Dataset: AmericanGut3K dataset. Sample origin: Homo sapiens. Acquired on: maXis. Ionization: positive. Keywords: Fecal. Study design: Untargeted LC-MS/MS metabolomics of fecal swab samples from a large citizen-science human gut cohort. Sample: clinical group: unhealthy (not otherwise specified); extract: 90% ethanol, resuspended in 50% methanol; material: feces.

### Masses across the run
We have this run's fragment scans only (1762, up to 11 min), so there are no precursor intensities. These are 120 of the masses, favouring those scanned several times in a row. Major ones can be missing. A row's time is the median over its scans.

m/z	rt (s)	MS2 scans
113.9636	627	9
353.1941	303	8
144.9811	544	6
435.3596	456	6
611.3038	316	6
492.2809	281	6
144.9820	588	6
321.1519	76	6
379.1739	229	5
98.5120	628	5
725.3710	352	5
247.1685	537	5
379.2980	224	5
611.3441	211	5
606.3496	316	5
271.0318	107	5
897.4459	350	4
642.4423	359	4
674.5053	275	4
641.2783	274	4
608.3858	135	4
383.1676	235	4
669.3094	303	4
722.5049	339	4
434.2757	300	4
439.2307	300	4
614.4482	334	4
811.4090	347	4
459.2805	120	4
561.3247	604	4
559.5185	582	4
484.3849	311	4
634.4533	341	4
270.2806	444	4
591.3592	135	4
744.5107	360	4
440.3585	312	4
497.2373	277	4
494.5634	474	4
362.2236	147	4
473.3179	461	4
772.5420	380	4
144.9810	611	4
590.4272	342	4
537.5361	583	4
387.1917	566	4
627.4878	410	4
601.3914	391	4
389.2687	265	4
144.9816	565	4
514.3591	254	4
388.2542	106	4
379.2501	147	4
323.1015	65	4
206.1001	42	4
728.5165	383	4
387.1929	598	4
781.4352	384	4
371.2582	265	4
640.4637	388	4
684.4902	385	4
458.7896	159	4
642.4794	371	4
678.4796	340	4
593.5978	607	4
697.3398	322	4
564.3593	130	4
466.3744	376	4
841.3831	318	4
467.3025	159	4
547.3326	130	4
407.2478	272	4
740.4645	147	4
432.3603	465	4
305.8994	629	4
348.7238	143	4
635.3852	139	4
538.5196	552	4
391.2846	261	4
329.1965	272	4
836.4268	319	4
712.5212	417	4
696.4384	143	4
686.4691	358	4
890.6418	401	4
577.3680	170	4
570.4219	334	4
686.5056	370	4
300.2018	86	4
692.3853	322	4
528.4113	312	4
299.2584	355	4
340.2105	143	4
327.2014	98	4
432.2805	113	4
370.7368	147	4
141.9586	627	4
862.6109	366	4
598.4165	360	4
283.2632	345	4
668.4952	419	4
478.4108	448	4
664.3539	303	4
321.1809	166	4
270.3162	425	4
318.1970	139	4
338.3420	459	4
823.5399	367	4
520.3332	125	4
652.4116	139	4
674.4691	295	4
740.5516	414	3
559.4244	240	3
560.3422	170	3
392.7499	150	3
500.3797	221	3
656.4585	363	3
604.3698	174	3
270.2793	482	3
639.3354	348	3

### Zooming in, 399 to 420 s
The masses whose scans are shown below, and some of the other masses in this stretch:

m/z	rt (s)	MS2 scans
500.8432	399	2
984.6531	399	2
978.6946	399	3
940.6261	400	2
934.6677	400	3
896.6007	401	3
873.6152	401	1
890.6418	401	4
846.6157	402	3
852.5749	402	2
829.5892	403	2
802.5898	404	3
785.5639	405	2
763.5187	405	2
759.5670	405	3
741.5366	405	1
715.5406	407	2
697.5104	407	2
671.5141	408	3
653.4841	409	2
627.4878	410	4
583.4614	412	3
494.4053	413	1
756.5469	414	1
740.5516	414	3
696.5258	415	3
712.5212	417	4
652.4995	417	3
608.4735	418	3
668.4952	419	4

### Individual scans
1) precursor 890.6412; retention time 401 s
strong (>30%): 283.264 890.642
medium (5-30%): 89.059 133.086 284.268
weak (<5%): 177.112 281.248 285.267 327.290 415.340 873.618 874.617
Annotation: Likely CCCCCCCCCCCCCCCC(=O)OCCOCCOCCOCCOCCOCCOCCOCCOCCOCCOCCOCCOCCOCCO or a close isomer (C44H88O16, [M+NH4]+).
Assigned peaks:
- 89.059: C4H9O2+
- 283.264: C18H35O2+
- 873.618: C44H89O16+ (loss of NH3)
- 890.642: precursor

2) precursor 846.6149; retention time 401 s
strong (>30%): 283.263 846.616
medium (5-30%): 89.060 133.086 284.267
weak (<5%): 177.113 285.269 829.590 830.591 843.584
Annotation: Likely CCCCCCCCCCCCCCCC(=O)OCCOCCOCCOCCOCCOCCOCCOCCOCCOCCOCCOCCOCCO or a close isomer (C42H84O15, [M+NH4]+). Class: Fatty Acyls.
Assigned peaks:
- 89.060: C4H9O2+
- 283.263: C18H35O2+
- 846.616: precursor

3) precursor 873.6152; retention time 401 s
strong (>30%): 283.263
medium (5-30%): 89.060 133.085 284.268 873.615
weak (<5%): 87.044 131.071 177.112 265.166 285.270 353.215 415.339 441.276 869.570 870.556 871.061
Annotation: Comes out with scan 1, and the two masses fit one molecule, C44H88O16, as [M+NH4]+ there and [M+H]+ here. [M+H]+ of C44H88O16; a weak lead is CCCCCCCCCCCCCCCC(=O)OCCOCCOCCOCCOCCOCCOCCOCCOCCOCCOCCOCCOCCOCCO or something close to it.
Assigned peaks:
- 89.060: C4H9O2+
- 283.263: C18H35O2+
- 873.615: precursor

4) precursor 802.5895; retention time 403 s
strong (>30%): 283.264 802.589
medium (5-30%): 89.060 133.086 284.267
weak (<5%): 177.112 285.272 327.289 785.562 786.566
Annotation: Likely CCCCCCCCCCCCCCCC(=O)OCCOCCOCCOCCOCCOCCOCCOCCOCCOCCOCCOCCO or a close isomer (C40H80O14, [M+NH4]+). Class: Fatty Acyls.
Assigned peaks:
- 89.060: C4H9O2+
- 283.264: C18H35O2+
- 785.562: C40H81O14+ (loss of NH3)
- 802.589: precursor

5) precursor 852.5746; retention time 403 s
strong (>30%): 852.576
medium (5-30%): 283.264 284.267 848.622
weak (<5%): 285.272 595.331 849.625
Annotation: Tentative composition C47H83NO10P+.

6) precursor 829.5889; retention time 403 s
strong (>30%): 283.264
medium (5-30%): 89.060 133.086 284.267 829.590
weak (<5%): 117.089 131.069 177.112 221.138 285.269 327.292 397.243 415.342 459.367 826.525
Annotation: Appears at about the same time as scan 2, and the two masses fit one molecule, C42H84O15, as [M+NH4]+ there and [M+H]+ here. [M+H]+ of C42H84O15; a weak lead is CCCCCCCCCCCCCCCC(=O)OCCOCCOCCOCCOCCOCCOCCOCCOCCOCCOCCOCCOCCO or something close to it.
Assigned peaks:
- 89.060: C4H9O2+
- 283.264: C18H35O2+
- 829.590: precursor

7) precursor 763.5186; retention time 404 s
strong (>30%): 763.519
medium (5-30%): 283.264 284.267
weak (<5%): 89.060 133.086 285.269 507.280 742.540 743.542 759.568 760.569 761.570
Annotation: Tentative composition C38H76NaO13+. Another ion of the same compound would help confirm this.

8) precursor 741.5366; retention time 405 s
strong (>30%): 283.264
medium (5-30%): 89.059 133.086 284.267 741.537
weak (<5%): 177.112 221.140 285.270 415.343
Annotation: Likely CCCCCCCCCCCCCCCC(=O)OCCOCCOCCOCCOCCOCCOCCOCCOCCOCCOCCO or a close isomer (C38H76O13, [M+H]+).
Assigned peaks:
- 89.059: C4H9O2+
- 283.264: C18H35O2+
- 741.537: precursor

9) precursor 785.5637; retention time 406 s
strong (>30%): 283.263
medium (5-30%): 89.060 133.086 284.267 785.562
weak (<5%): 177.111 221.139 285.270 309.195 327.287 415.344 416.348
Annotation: Comes out with scan 4, and the two masses fit one molecule, C40H80O14, as [M+NH4]+ there and [M+H]+ here. [M+H]+ of C40H80O14; a weak lead is CCCCCCCCCCCCCCCC(=O)OCCOCCOCCOCCOCCOCCOCCOCCOCCOCCOCCOCCO or something close to it.
Assigned peaks:
- 89.060: C4H9O2+
- 283.263: C18H35O2+
- 785.562: precursor

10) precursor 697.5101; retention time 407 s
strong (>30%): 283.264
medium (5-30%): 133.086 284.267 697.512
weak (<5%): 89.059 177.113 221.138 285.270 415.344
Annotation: [M+H]+ of C36H72O12; a weak lead is CCCCCCCCCCCCCCCC(=O)OCCOCCOCCOCCOCCOCCOCCOCCOCCOCCO or something close to it. Class: Fatty Acyls.
Assigned peaks:
- 89.059: C4H9O2+
- 283.264: C18H35O2+
- 697.512: precursor

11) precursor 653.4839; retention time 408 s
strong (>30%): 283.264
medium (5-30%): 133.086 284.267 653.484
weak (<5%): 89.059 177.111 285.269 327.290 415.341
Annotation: [M+H]+ of C34H68O11; a weak lead is CCCCCCCCCCCCCCCC(=O)OCCOCCOCCOCCOCCOCCOCCOCCOCCO or something close to it.
Assigned peaks:
- 283.264: C18H35O2+
- 653.484: precursor

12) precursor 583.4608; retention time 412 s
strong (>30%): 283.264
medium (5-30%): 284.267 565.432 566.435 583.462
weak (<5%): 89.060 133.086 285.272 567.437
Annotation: Candidate ion formulas, none certain: C32H63N4O3S+, score 0.09.

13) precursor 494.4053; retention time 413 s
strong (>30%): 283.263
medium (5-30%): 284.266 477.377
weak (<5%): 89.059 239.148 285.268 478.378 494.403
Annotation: Composition C26H56NO7+; not identified further. Much of the strong signal is not assigned to this ion.

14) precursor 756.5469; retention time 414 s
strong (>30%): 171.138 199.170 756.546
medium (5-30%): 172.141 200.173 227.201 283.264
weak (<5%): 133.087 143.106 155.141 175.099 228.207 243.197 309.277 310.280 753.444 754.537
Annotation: Tentatively CCCCCCCCCC(=O)OCCOCCOCCOCCOCCOCCOCCOCCOCCOCCOC(=O)CCCCCCC (C38H74O13, [M+NH4]+).
Assigned peaks:
- 171.138: C10H19O2+
- 199.170: C12H23O2+
- 227.201: C14H27O2+
- 283.264: C18H35O2+
- 756.546: precursor
Candidates for C38H74O13 [M+NH4]+, with the chance of each:
- 52% CCCCCCCCCC(=O)OCCOCCOCCOCCOCCOCCOCCOCCOCCOCCOC(=O)CCCCCCC
- 9% CCCCCCCCCCCC(=O)OCCOCCOCCOCCOCCOCCOCCOCCOCCOCCOC(=O)CCCCC
- 9% CCCCCCCCCC(=O)OCCOCCOCCOCCOCCOCCOCCOCCOCCOCCOC(=O)C(CC)CCCC
- 30% something else

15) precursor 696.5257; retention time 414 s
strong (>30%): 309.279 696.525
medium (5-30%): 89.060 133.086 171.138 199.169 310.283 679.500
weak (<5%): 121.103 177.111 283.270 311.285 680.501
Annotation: [M+NH4]+ of C36H70O11; a weak lead is CCCCCCCCC=CCCCCCCCC(=O)OCCOCCOCCOCCOCCOCCOCCOCCOCCO or something close to it. Class: Fatty Acyls.
Assigned peaks:
- 89.060: C4H9O2+
- 171.138: C10H19O2+
- 199.169: C12H23O2+
- 309.279: C20H37O2+
- 679.500: C36H71O11+ (loss of NH3)
- 696.525: precursor

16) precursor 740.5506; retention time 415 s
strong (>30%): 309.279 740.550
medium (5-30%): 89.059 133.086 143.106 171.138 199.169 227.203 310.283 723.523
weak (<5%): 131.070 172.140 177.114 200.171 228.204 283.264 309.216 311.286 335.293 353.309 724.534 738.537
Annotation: Ion C38H78NO12+, likely [M+NH4]+ of C38H74O12; structure open. Class: Fatty Acyls.
Assigned peaks:
- 89.059: C4H9O2+
- 143.106: C8H15O2+
- 171.138: C10H19O2+
- 199.169: C12H23O2+
- 309.279: C20H37O2+
- 723.523: C38H75O12+ (loss of NH3)
- 740.550: precursor
Candidates for C38H74O12 [M+NH4]+, with the chance of each:
- 22% CCCCCCCCC=CCCCCCCCC(=O)OCCOCCOCCOCCOCCOCCOCCOCCOCCOCCO (in silico)
- 78% something else

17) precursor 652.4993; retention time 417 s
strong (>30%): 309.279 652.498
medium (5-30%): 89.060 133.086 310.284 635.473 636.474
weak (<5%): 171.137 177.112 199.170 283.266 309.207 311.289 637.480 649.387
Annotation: [M+NH4]+ of C34H66O10; a weak lead is CCCCCCCCC=CCCCCCCCC(=O)OCCOCCOCCOCCOCCOCCOCCOCCO or something close to it. Class: Fatty Acyls.
Assigned peaks:
- 309.279: C20H37O2+
- 635.473: C34H67O10+ (loss of NH3)
- 652.498: precursor

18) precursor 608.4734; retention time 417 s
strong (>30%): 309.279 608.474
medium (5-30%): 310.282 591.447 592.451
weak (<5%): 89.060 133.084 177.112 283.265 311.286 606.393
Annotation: Ion C32H66NO9+, likely [M+NH4]+ of C32H62O9; structure open. Class: Fatty Acyls.
Assigned peaks:
- 309.279: C20H37O2+
- 591.447: C32H63O9+ (loss of NH3)
- 608.474: precursor
Candidates for C32H62O9 [M+NH4]+, with the chance of each:
- 17% CCCCCCCCC=CCCCCCCCC(=O)OCCOCCOCCOCCOCCOCCOCCO (in silico)
- 83% something else

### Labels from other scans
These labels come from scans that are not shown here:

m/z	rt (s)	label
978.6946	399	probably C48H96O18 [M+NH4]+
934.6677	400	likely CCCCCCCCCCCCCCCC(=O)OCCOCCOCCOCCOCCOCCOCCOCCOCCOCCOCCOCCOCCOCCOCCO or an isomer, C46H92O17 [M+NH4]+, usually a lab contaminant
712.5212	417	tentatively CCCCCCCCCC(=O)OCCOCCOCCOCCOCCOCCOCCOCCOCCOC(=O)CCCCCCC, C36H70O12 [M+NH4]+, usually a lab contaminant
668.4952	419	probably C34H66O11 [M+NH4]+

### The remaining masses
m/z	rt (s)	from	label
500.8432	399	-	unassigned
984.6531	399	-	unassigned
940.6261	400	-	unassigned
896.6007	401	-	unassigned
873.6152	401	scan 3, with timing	probably [M+H]+ of the molecule that gives 890.6418 (C44H88O16), usually a lab contaminant
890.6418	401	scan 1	likely CCCCCCCCCCCCCCCC(=O)OCCOCCOCCOCCOCCOCCOCCOCCOCCOCCOCCOCCOCCOCCO or an isomer, C44H88O16 [M+NH4]+, usually a lab contaminant
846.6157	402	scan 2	likely CCCCCCCCCCCCCCCC(=O)OCCOCCOCCOCCOCCOCCOCCOCCOCCOCCOCCOCCOCCO or an isomer, C42H84O15 [M+NH4]+, usually a lab contaminant
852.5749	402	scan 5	tentatively C47H83NO10P+
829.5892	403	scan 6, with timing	probably [M+H]+ of the molecule that gives 846.6157 (C42H84O15), usually a lab contaminant
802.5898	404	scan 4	likely CCCCCCCCCCCCCCCC(=O)OCCOCCOCCOCCOCCOCCOCCOCCOCCOCCOCCOCCO or an isomer, C40H80O14 [M+NH4]+, usually a lab contaminant
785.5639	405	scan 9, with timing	probably [M+H]+ of the molecule that gives 802.5898 (C40H80O14), usually a lab contaminant
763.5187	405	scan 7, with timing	probably [M+Na]+ of the molecule that gives 741.5366 (C38H76O13), usually a lab contaminant
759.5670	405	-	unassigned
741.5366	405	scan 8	likely CCCCCCCCCCCCCCCC(=O)OCCOCCOCCOCCOCCOCCOCCOCCOCCOCCOCCO or an isomer, C38H76O13 [M+H]+, usually a lab contaminant
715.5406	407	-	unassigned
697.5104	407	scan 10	tentatively CCCCCCCCCCCCCCCC(=O)OCCOCCOCCOCCOCCOCCOCCOCCOCCOCCO or an isomer, C36H72O12 [M+H]+, usually a lab contaminant
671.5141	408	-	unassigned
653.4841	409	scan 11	tentatively CCCCCCCCCCCCCCCC(=O)OCCOCCOCCOCCOCCOCCOCCOCCOCCO or an isomer, C34H68O11 [M+H]+, usually a lab contaminant
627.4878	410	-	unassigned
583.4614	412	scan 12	unassigned
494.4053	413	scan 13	probably C26H56NO7+ (the spectrum may be mixed)
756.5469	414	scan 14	tentatively CCCCCCCCCC(=O)OCCOCCOCCOCCOCCOCCOCCOCCOCCOCCOC(=O)CCCCCCC, C38H74O13 [M+NH4]+, usually a lab contaminant
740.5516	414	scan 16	probably C38H74O12 [M+NH4]+
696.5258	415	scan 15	tentatively CCCCCCCCC=CCCCCCCCC(=O)OCCOCCOCCOCCOCCOCCOCCOCCOCCO or an isomer, C36H70O11 [M+NH4]+, usually a lab contaminant
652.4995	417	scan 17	tentatively CCCCCCCCC=CCCCCCCCC(=O)OCCOCCOCCOCCOCCOCCOCCOCCO or an isomer, C34H66O10 [M+NH4]+, usually a lab contaminant
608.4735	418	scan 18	probably C32H62O9 [M+NH4]+

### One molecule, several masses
- At 401 s, 2 masses probably come from one molecule, likely CCCCCCCCCCCCCCCC(=O)OCCOCCOCCOCCOCCOCCOCCOCCOCCOCCOCCOCCOCCOCCO or an isomer (C44H88O16), usually a lab contaminant: 890.6418 [M+NH4]+ and 873.6152 [M+H]+.
- At 402 s, 2 masses probably come from one molecule, likely CCCCCCCCCCCCCCCC(=O)OCCOCCOCCOCCOCCOCCOCCOCCOCCOCCOCCOCCOCCO or an isomer (C42H84O15), usually a lab contaminant: 846.6157 [M+NH4]+ and 829.5892 [M+H]+.
- At 404 s, 2 masses probably come from one molecule, likely CCCCCCCCCCCCCCCC(=O)OCCOCCOCCOCCOCCOCCOCCOCCOCCOCCOCCOCCO or an isomer (C40H80O14), usually a lab contaminant: 802.5898 [M+NH4]+ and 785.5639 [M+H]+.
- At 405 s, 2 masses probably come from one molecule, likely CCCCCCCCCCCCCCCC(=O)OCCOCCOCCOCCOCCOCCOCCOCCOCCOCCOCCO or an isomer (C38H76O13), usually a lab contaminant: 741.5366 [M+H]+ and 763.5187 [M+Na]+.